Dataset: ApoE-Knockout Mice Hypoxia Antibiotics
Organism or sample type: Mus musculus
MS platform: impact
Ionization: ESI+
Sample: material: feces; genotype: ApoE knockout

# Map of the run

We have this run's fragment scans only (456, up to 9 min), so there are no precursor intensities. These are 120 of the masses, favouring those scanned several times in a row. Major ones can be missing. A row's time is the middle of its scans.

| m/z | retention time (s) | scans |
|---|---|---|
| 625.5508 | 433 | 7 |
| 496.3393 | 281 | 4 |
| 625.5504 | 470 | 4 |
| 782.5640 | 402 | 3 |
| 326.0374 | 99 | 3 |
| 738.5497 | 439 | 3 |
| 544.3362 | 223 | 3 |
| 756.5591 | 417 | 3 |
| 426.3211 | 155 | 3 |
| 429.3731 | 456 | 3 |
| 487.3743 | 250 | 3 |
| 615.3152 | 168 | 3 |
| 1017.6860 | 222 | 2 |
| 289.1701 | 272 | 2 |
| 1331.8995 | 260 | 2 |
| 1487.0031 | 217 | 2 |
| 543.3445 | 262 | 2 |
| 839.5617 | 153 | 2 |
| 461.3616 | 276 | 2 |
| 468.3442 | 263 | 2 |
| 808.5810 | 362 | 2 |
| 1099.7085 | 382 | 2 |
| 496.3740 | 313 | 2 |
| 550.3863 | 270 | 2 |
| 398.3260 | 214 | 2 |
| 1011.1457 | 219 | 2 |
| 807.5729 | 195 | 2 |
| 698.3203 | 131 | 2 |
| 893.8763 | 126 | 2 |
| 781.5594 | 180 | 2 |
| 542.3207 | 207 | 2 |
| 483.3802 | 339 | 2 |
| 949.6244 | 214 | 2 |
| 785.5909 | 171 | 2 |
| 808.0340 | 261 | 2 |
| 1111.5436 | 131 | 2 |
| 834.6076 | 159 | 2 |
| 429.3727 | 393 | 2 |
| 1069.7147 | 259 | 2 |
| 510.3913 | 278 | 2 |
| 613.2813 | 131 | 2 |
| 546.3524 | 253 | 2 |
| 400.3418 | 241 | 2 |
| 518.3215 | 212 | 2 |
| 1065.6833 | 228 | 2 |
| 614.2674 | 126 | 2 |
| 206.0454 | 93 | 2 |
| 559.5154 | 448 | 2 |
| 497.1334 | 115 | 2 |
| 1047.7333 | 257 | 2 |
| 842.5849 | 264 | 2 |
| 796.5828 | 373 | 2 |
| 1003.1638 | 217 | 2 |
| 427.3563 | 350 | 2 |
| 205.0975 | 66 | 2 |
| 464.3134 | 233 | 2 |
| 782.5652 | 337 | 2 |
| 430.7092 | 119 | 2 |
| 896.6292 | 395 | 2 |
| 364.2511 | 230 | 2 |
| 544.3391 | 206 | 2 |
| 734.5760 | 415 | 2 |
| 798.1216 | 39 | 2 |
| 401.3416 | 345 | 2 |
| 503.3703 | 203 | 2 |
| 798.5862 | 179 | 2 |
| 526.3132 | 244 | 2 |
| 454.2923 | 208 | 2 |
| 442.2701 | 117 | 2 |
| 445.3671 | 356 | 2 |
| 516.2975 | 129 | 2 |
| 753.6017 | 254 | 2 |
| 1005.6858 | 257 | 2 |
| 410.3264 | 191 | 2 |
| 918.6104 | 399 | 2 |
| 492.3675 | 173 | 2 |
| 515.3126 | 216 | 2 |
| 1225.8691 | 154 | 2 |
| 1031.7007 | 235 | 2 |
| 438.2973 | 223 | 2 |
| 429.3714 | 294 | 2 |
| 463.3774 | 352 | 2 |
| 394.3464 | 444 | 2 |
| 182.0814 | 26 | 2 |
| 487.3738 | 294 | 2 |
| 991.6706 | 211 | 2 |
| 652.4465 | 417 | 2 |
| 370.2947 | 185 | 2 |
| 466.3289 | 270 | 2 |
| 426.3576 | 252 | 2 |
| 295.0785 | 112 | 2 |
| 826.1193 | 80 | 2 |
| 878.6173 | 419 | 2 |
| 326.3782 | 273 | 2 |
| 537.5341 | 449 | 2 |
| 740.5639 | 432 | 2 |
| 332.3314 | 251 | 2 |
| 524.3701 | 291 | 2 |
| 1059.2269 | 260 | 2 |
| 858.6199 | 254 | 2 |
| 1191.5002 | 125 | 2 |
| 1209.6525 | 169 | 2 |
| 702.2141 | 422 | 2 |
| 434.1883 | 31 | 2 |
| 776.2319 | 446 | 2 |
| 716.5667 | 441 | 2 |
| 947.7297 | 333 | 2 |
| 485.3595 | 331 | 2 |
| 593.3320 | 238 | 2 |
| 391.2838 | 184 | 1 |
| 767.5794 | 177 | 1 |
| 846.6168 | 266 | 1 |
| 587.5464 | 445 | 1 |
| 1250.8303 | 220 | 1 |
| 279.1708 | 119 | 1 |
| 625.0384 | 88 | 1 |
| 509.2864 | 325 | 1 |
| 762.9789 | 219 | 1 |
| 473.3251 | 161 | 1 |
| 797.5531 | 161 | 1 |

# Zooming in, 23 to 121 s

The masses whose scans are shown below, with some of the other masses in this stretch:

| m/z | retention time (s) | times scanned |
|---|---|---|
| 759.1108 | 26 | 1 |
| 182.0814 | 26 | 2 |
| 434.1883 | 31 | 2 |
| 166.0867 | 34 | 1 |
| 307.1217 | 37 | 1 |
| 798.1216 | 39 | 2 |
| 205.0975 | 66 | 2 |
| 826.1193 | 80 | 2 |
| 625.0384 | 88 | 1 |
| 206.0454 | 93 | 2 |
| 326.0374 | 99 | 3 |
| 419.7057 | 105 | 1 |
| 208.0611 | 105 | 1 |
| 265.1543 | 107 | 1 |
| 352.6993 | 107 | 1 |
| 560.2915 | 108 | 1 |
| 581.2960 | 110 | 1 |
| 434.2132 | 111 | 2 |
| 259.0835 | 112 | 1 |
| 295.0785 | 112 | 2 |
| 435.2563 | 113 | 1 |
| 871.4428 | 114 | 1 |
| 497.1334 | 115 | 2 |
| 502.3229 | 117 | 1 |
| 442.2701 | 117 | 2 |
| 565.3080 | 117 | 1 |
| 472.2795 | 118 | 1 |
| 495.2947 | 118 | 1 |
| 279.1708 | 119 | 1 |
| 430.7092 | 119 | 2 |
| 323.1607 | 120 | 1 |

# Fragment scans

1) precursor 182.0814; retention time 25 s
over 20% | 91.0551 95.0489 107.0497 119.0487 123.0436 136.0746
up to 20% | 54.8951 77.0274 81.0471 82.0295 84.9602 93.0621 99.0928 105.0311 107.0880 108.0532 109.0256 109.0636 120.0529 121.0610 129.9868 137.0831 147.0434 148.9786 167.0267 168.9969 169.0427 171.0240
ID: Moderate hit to Tyrosine, NC(Cc1ccc(O)cc1)C(=O)O; C9H11NO3 as [M+H]+. The formula is firmer than the structure.
Peak formulas, by exact mass: 136.0746 = C8H10NO+ (loss of CH2O2); 123.0436 = C7H7O2+ (loss of C2H5NO); 119.0487 = C8H7O+ (loss of CH5NO2); 107.0497 = C7H7O+ (loss of C2H5NO2); 95.0489 = C6H7O+ (loss of C3H5NO2); 91.0551 = C7H7+ (loss of C2H5NO3)

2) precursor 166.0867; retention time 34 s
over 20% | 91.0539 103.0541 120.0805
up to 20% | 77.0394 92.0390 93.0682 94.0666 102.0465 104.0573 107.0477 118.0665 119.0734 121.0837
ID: Tentatively Phenylalanine, NC(Cc1ccccc1)C(=O)O or a related isomer (C9H11NO2, [M+H]+). Confidence 0.53.
Structure candidates for C9H11NO2 [M+H]+, most likely first: Phenylalanine, NC(Cc1ccccc1)C(=O)O: 0.35; something else: 0.65
Peak formulas, by exact mass: 120.0805 = C8H10N+ (loss of CH2O2); 103.0541 = C8H7+ (loss of CH5NO2); 91.0539 = C7H7+ (loss of C2H5NO2); 77.0394 = C6H5+ (loss of C3H7NO2)

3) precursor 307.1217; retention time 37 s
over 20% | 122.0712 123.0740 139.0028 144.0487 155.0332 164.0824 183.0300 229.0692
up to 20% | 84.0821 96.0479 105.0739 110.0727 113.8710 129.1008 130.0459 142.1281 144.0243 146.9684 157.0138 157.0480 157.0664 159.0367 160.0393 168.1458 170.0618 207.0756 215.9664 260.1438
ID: Best ion formula, uncertain: C14H19N4O2S+. Confidence 0.56.
Structure candidates for C14H19N4O2S [M]+, most likely first: CC(=O)Nc1ccc(C[n+]2csc(CCO)c2C)c(N)n1: 0.09; CC(=O)OCCc1sc[n+](Cc2cnc(C)nc2N)c1C: 0.05; something else: 0.86
Peak formulas, by exact mass: 170.0618 = C6H10N4S+•; 164.0824 = C8H10N3O+; 160.0393 = C9H6NO2+; 144.0487 = C6H10NOS+; 122.0712 = C6H8N3+; 105.0739 = C5H13S+

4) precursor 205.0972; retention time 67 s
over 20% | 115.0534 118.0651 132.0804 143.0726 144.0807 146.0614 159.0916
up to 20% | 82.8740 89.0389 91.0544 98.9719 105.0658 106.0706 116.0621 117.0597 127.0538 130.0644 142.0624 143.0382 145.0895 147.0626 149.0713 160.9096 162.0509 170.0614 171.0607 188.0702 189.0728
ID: Tentatively Tryptophan, NC(Cc1c[nH]c2ccccc12)C(=O)O (C11H12N2O2, [M+H]+). Confidence 0.70. Class: Indoles and derivatives.
Structure candidates for C11H12N2O2 [M+H]+, most likely first: Tryptophan, NC(Cc1c[nH]c2ccccc12)C(=O)O: 0.70; something else: 0.30
Peak formulas, by exact mass: 188.0702 = C11H10NO2+ (loss of NH3); 159.0916 = C10H11N2+ (loss of CH2O2); 149.0713 = C8H9N2O+ (loss of C3H4O); 144.0807 = C10H10N+ (loss of CH3NO2); 143.0726 = C10H9N+•; 132.0804 = C9H10N+ (loss of C2H3NO2); 130.0644 = C9H8N+ (loss of C2H5NO2); 127.0538 = C10H7+ (loss of CH6N2O2); 118.0651 = C8H8N+ (loss of C3H5NO2); 115.0534 = C9H7+ (loss of C2H6N2O2); 105.0658 = C3H9N2O2+; 91.0544 = C7H7+; 89.0389 = C7H5+

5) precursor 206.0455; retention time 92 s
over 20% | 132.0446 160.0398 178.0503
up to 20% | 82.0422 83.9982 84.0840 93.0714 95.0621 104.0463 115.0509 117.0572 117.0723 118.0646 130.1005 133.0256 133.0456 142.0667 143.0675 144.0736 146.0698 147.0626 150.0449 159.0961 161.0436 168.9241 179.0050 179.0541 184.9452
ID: Ion C10H8NO4+, likely [M+H]+ of C10H7NO4; structure open. This scan alone may not settle the call. Confidence 0.84.
Structure candidates for C10H7NO4 [M+H]+, most likely first: xanthurenic acid, O=C(O)c1cc(O)c2cccc(O)c2n1: 0.19; something else: 0.81
Peak formulas, by exact mass: 178.0503 = C9H8NO3+ (loss of CO); 160.0398 = C9H6NO2+ (loss of CH2O2); 132.0446 = C8H6NO+ (loss of C2H2O3); 118.0646 = C8H8N+ (loss of C2O4)

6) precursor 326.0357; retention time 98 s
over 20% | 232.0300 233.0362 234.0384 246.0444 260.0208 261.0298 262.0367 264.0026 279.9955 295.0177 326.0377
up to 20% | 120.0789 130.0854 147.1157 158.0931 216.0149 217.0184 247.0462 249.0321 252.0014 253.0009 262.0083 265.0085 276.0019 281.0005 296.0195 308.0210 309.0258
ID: Likely Urothion, CSc1c(C(O)CO)sc2nc3nc(N)[nH]c(=O)c3nc12 (C11H11N5O3S2, [M+H]+). Confidence 0.75. Class: Pteridines and derivatives.
Structure candidates for C11H11N5O3S2 [M+H]+, most likely first: Urothion, CSc1c(C(O)CO)sc2nc3nc(N)[nH]c(=O)c3nc12: 0.75; something else: 0.25
Peak formulas, by exact mass: 326.0377 = precursor; 295.0177 = C10H9N5O2S2+•; 279.9955 = C9H6N5O2S2+ (loss of C2H6O); 276.0019 = C10H6N5OS2+; 262.0083 = C6H8N5O3S2+ (loss of C5H4); 261.0298 = C10H7N5O2S+•; 252.0014 = C8H6N5OS2+ (loss of C3H6O2); 246.0444 = C10H8N5OS+ (loss of CH4O2S); 233.0362 = C9H7N5OS+•; 217.0184 = C9H5N4OS+

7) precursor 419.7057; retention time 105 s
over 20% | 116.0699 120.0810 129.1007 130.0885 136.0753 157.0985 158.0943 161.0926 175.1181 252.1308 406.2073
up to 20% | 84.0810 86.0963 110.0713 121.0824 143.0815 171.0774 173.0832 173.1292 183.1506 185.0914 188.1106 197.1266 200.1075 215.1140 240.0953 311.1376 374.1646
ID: By mass alone: 120.0810 C8H10N+, 116.0699 C5H10NO2+, 86.0963 C5H12N+, 84.0810 C5H10N+.

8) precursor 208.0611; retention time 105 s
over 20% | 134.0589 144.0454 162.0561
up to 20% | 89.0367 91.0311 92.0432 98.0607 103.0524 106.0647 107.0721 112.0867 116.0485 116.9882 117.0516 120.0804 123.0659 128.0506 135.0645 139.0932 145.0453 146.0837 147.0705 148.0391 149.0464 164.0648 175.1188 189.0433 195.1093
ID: Ion formula C10H10NO4+; adduct and structure open. Confidence 0.92.
Peak formulas, by exact mass: 162.0561 = C9H8NO2+ (loss of CH2O2); 148.0391 = C8H6NO2+ (loss of C2H4O2); 144.0454 = C9H6NO+ (loss of CH2O2 + H2O); 128.0506 = C9H6N+ (loss of CH4O4); 120.0804 = C8H10N+ (loss of C2O4); 116.0485 = C8H6N+ (loss of C2H4O4); 106.0647 = C7H8N+

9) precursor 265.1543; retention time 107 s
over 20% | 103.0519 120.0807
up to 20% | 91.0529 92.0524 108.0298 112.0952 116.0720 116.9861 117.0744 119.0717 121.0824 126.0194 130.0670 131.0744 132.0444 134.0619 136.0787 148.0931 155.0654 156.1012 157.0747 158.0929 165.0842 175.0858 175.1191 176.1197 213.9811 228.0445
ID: Ion C14H21N2O3+, likely [M+H]+ of C14H20N2O3; structure open. This scan alone may not settle the call. Confidence 0.79.
Structure candidates for C14H20N2O3 [M+H]+, most likely first: Valylphenylalanine, CC(C)C(N)C(=O)NC(Cc1ccccc1)C(=O)O: 0.06; 2-(5-aminopentanoylamino)-3-phenylpropanoic acid, NCCCCC(=O)NC(Cc1ccccc1)C(=O)O: 0.05; Phenylalanylvaline, CC(C)C(NC(=O)C(N)Cc1ccccc1)C(=O)O: 0.04; 2-[3-(ethylamino)propanoylamino]-3-phenylpropanoic acid, CCNCCC(=O)NC(Cc1ccccc1)C(=O)O: 0.03; something else: 0.82
Peak formulas, by exact mass: 175.0858 = C10H11N2O+ (loss of C4H10O2); 156.1012 = C8H14NO2+; 132.0444 = C8H6NO+; 126.0194 = C5H4NO3+; 120.0807 = C8H10N+

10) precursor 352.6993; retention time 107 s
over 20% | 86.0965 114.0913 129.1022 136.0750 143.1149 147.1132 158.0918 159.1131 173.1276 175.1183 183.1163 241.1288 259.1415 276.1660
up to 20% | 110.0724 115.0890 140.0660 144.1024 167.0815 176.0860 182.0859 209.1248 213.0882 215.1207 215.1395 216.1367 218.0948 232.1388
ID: By mass alone: 144.1024 C7H14NO2+, 86.0965 C5H12N+.

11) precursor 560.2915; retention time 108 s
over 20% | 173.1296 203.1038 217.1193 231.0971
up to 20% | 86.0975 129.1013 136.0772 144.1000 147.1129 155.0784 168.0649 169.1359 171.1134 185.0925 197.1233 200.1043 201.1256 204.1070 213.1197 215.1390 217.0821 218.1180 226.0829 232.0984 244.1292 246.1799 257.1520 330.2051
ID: Ion C24H42N5O10+, likely [M+H]+ of C24H41N5O10; structure open. This scan alone may not settle the call. Confidence 0.92.
Structure candidates for C24H41N5O10 [M+H]+, most likely first: CCC(C)C(NC(=O)C(CCC(=O)O)NC(=O)C(N)C(C)O)C(=O)N1CCCC1C(=O)NC(C(=O)O)C(C)O (in silico): 0.11; CC(C)CC(NC(=O)C(CCC(=O)O)NC(=O)C(N)C(C)O)C(=O)N1CCCC1C(=O)NC(C(=O)O)C(C)O (in silico): 0.07; something else: 0.82
Peak formulas, by exact mass: 246.1799 = C11H24N3O3+; 244.1292 = C10H18N3O4+; 231.0971 = C9H15N2O5+; 226.0829 = C9H12N3O4+; 218.1180 = C13H16NO2+; 217.1193 = C9H17N2O4+; 217.0821 = C8H13N2O5+; 215.1390 = C10H19N2O3+; 213.1197 = C5H17N4O5+; 203.1038 = C8H15N2O4+; 201.1256 = C12H15N3+•; 197.1233 = C5H17N4O4+; 185.0925 = C8H13N2O3+; 173.1296 = C8H17N2O2+; 171.1134 = C8H15N2O2+; 168.0649 = C8H10NO3+; 147.1129 = C6H15N2O2+; 86.0975 = C5H12N+

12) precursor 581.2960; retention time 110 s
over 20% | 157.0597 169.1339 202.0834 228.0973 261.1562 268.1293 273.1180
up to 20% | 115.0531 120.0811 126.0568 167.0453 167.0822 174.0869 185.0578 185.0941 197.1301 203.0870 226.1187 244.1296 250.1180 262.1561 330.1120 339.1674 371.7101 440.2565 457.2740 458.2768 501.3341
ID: By mass alone: 120.0811 C8H10N+.

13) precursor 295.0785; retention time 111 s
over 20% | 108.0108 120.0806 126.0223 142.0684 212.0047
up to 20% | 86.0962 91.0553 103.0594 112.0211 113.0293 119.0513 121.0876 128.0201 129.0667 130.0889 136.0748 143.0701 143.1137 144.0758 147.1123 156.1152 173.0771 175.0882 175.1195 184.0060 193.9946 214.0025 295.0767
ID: Ion C10H19N2O4S2+, likely [M+H]+ of C10H18N2O4S2; structure open. Confidence 0.76.
Structure candidates for C10H18N2O4S2 [M+H]+, most likely first: CCC(C)C1=NC(C(=O)NCCS(=O)(=O)O)CS1: 0.48; something else: 0.52
Peak formulas, by exact mass: 295.0767 = precursor; 212.0047 = C5H10NO4S2+ (loss of C5H9N); 193.9946 = C5H8NO3S2+; 184.0060 = C7H6NO3S+; 147.1123 = C6H15N2O2+; 142.0684 = C7H12NS+; 136.0748 = C8H10NO+; 129.0667 = C5H9N2O2+; 126.0223 = C2H8NO3S+; 120.0806 = C8H10N+; 112.0211 = C5H6NS+; 108.0108 = C2H6NO2S+; 91.0553 = C7H7+; 86.0962 = C5H12N+

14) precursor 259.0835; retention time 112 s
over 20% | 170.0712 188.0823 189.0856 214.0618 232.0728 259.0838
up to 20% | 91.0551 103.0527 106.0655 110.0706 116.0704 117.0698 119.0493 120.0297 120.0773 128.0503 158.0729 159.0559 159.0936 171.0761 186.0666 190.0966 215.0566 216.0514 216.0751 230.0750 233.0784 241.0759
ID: Ion C12H11N4O3+, likely [M+H]+ of C12H10N4O3; structure open. Confidence 0.92.
Structure candidates for C12H10N4O3 [M+H]+, most likely first: 11-hydroxylumichrome, Cc1cc2nc3[nH]c(=O)[nH]c(=O)c3nc2cc1CO: 0.30; 8-(hydroxymethyl)-7-methyl-1H-benzo[g]pteridine-2,4-dione, Cc1cc2nc3c(=O)[nH]c(=O)nc-3[nH]c2cc1CO (in silico): 0.06; something else: 0.64
Peak formulas, by exact mass: 259.0838 = precursor; 232.0728 = C11H10N3O3+ (loss of HCN); 215.0566 = C10H7N4O2+ (loss of C2H4O); 214.0618 = C11H8N3O2+ (loss of CH3NO); 188.0823 = C10H10N3O+ (loss of C2HNO2); 186.0666 = C10H8N3O+ (loss of C2H3NO2); 170.0712 = C10H8N3+ (loss of C2H3NO3); 159.0559 = C9H7N2O+; 128.0503 = C9H6N+; 119.0493 = C8H7O+; 117.0698 = C9H9+; 106.0655 = C7H8N+; 91.0551 = C7H7+

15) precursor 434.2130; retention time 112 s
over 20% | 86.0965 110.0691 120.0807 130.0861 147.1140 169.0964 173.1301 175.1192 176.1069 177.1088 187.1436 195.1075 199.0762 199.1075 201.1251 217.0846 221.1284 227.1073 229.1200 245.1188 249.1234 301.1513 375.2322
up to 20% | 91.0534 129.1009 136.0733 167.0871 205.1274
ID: By mass alone: 120.0807 C8H10N+, 86.0965 C5H12N+.

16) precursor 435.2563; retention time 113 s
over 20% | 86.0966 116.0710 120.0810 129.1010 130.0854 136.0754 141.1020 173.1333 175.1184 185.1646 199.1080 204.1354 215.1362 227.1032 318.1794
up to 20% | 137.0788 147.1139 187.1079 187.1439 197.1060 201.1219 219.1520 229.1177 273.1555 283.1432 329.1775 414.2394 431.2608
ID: By mass alone: 173.1333 C13H17+, 120.0810 C8H10N+, 116.0710 C5H10NO2+, 86.0966 C5H12N+.

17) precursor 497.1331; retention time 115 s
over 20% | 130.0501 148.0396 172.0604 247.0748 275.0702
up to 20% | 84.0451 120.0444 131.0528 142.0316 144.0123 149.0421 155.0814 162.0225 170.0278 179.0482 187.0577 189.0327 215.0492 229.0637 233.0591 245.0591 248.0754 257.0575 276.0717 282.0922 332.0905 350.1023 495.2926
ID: Ion C20H25N4O9S+, likely [M+H]+ of C20H24N4O9S; structure open. Confidence 0.80.
Structure candidates for C20H24N4O9S [M+H]+, most likely first: CC(=O)NC(CCC(=O)NC(CSC(=O)c1ccccc1NC=O)C(=O)NCC(=O)O)C(=O)O (in silico): 0.10; something else: 0.90
Peak formulas, by exact mass: 350.1023 = C12H20N3O7S+; 172.0604 = C7H10NO4+; 170.0278 = C7H8NO2S+; 162.0225 = C5H8NO3S+; 155.0814 = C7H11N2O2+; 148.0396 = C8H6NO2+; 144.0123 = C5H6NO2S+; 142.0316 = C6H8NOS+; 130.0501 = C5H8NO3+; 120.0444 = C7H6NO+

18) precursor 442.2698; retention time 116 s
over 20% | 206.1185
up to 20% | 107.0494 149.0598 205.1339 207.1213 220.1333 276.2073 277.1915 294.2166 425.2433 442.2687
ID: Ion C25H36N3O4+, likely [M+H]+ of C25H35N3O4; structure open. Confidence 0.88.
Structure candidates for C25H35N3O4 [M+H]+, most likely first: NCCCCN(CCCNC(=O)CCc1ccc(O)cc1)C(=O)CCc1ccc(O)cc1 (in silico): 0.11; O=C(CCc1ccc(O)cc1)NCCCCNCCCNC(=O)CCc1ccc(O)cc1 (in silico): 0.05; something else: 0.84
Peak formulas, by exact mass: 442.2687 = precursor; 425.2433 = C25H33N2O4+ (loss of NH3); 294.2166 = C16H28N3O2+; 277.1915 = C16H25N2O2+; 276.2073 = C16H26N3O+; 220.1333 = C13H18NO2+; 206.1185 = C12H16NO2+; 205.1339 = C12H17N2O+; 149.0598 = C9H9O2+; 107.0494 = C7H7O+

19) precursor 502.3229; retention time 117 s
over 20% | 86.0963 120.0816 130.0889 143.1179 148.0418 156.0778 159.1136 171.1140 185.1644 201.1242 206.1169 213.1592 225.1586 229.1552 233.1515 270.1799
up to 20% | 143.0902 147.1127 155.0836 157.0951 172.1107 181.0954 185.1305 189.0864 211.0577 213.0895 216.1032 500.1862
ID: Best ion formula, uncertain: C23H44N5O7+. This scan alone may not settle the call. Confidence 0.73.
Peak formulas, by exact mass: 270.1799 = C13H24N3O3+; 233.1515 = C13H19N3O+•; 229.1552 = C11H21N2O3+; 216.1032 = C13H14NO2+; 213.1592 = C11H21N2O2+; 213.0895 = C12H11N3O+•; 211.0577 = C5H11N2O7+; 206.1169 = C12H16NO2+; 201.1242 = C9H17N2O3+; 189.0864 = C7H13N2O4+; 185.1644 = C10H21N2O+; 171.1140 = C8H15N2O2+; 159.1136 = C7H15N2O2+; 156.0778 = C6H10N3O2+; 147.1127 = C6H15N2O2+; 143.1179 = C7H15N2O+; 120.0816 = C8H10N+; 86.0963 = C5H12N+

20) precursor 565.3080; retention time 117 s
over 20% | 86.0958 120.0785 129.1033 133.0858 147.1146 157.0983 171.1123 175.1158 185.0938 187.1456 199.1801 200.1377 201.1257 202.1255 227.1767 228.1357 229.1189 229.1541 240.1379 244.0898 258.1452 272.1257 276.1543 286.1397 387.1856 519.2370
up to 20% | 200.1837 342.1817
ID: By mass alone: 129.1033 C6H13N2O+, 86.0958 C5H12N+.

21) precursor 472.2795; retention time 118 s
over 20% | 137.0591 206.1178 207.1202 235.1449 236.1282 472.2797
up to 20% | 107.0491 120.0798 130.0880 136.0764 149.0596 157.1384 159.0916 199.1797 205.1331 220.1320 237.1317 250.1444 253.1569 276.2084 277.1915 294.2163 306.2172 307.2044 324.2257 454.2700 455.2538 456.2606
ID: Best ion formula, uncertain: C26H38N3O5+. Confidence 0.64.
Structure candidates for C26H37N3O5 [M+H]+, most likely first: COc1cc(CCC(=O)NCCCN(CCCCN)C(=O)CCc2ccc(O)cc2)ccc1O (in silico): 0.07; COc1cc(CCC(=O)NCCCCNCCCNC(=O)CCc2ccc(O)cc2)ccc1O (in silico): 0.03; something else: 0.90
Peak formulas, by exact mass: 472.2797 = precursor; 455.2538 = C26H35N2O5+ (loss of NH3); 454.2700 = C26H36N3O4+ (loss of H2O); 306.2172 = C17H28N3O2+; 294.2163 = C16H28N3O2+; 277.1915 = C16H25N2O2+; 250.1444 = C14H20NO3+; 236.1282 = C13H18NO3+; 235.1449 = C13H19N2O2+; 220.1320 = C13H18NO2+; 206.1178 = C12H16NO2+; 205.1331 = C12H17N2O+; 199.1797 = C11H23N2O+; 159.0916 = C10H11N2+; 149.0596 = C9H9O2+; 137.0591 = C8H9O2+; 136.0764 = C8H10NO+; 120.0798 = C8H10N+; 107.0491 = C7H7O+

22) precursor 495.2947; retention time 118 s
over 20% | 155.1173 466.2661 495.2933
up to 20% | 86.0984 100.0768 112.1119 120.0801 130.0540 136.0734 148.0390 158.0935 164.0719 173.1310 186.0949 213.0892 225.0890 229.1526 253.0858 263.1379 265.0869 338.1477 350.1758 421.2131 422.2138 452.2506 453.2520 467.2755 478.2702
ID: Ion C28H39N4O4+, likely [M+H]+ of C28H38N4O4; structure open. This scan alone may not settle the call. Confidence 0.87.
Peak formulas, by exact mass: 495.2933 = precursor; 478.2702 = C28H36N3O4+ (loss of NH3); 467.2755 = C27H37N3O4+•; 453.2520 = C25H33N4O4+ (loss of C3H6); 421.2131 = C25H29N2O4+ (loss of C3H10N2); 350.1758 = C22H24NO3+; 338.1477 = C19H20N3O3+; 265.0869 = C17H13O3+; 263.1379 = C14H19N2O3+; 253.0858 = C16H13O3+; 225.0890 = C13H11N3O+•; 213.0892 = C12H11N3O+•; 164.0719 = C9H10NO2+; 155.1173 = C8H15N2O+; 148.0390 = C8H6NO2+; 120.0801 = C8H10N+; 112.1119 = C7H14N+; 100.0768 = C5H10NO+

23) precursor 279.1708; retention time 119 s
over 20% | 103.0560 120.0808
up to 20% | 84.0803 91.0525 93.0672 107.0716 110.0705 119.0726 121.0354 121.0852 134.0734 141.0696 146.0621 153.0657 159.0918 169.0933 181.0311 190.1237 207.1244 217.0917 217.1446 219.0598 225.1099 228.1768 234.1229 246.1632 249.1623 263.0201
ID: Ion C15H23N2O3+, likely [M+H]+ of C15H22N2O3; structure open. Confidence 0.85. Class: Carboxylic acids and derivatives.
Peak formulas, by exact mass: 190.1237 = C12H16NO+ (loss of C3H7NO2); 159.0918 = C10H11N2+; 153.0657 = C7H9N2O2+; 141.0696 = C11H9+; 120.0808 = C8H10N+; 84.0803 = C5H10N+

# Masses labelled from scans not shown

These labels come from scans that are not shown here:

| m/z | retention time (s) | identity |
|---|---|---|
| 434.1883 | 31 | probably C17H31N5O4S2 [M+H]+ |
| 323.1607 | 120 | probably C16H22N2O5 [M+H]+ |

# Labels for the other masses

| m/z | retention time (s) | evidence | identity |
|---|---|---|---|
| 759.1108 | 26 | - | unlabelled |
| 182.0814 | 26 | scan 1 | tentatively Tyrosine or an isomer, C9H11NO3 [M+H]+ |
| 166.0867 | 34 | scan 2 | tentatively Phenylalanine or an isomer, C9H11NO2 [M+H]+ |
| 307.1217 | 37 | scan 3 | tentatively C14H19N4O2S+ |
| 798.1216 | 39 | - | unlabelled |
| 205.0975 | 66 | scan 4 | tentatively Tryptophan, C11H12N2O2 [M+H]+ |
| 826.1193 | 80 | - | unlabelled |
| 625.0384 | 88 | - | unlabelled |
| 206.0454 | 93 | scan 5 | probably C10H7NO4 [M+H]+ |
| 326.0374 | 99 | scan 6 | likely Urothion, C11H11N5O3S2 [M+H]+ |
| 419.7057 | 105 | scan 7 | unlabelled |
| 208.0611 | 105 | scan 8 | C10H10NO4+ |
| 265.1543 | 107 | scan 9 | probably C14H20N2O3 [M+H]+ |
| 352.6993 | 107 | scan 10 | unlabelled |
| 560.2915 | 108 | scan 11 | probably C24H41N5O10 [M+H]+ |
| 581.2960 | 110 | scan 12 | unlabelled |
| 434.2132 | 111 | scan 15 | unlabelled |
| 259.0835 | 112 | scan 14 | probably C12H10N4O3 [M+H]+ |
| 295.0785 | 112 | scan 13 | probably C10H18N2O4S2 [M+H]+ |
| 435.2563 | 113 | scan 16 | unlabelled |
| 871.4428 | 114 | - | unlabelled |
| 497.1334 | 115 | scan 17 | probably C20H24N4O9S [M+H]+ |
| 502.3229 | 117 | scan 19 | tentatively C23H44N5O7+ |
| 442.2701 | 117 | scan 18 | probably C25H35N3O4 [M+H]+ |
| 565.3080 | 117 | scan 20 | unlabelled |
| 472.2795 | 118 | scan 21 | tentatively C26H38N3O5+ |
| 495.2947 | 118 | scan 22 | probably C28H38N4O4 [M+H]+ |
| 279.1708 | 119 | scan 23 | probably C15H22N2O3 [M+H]+ |
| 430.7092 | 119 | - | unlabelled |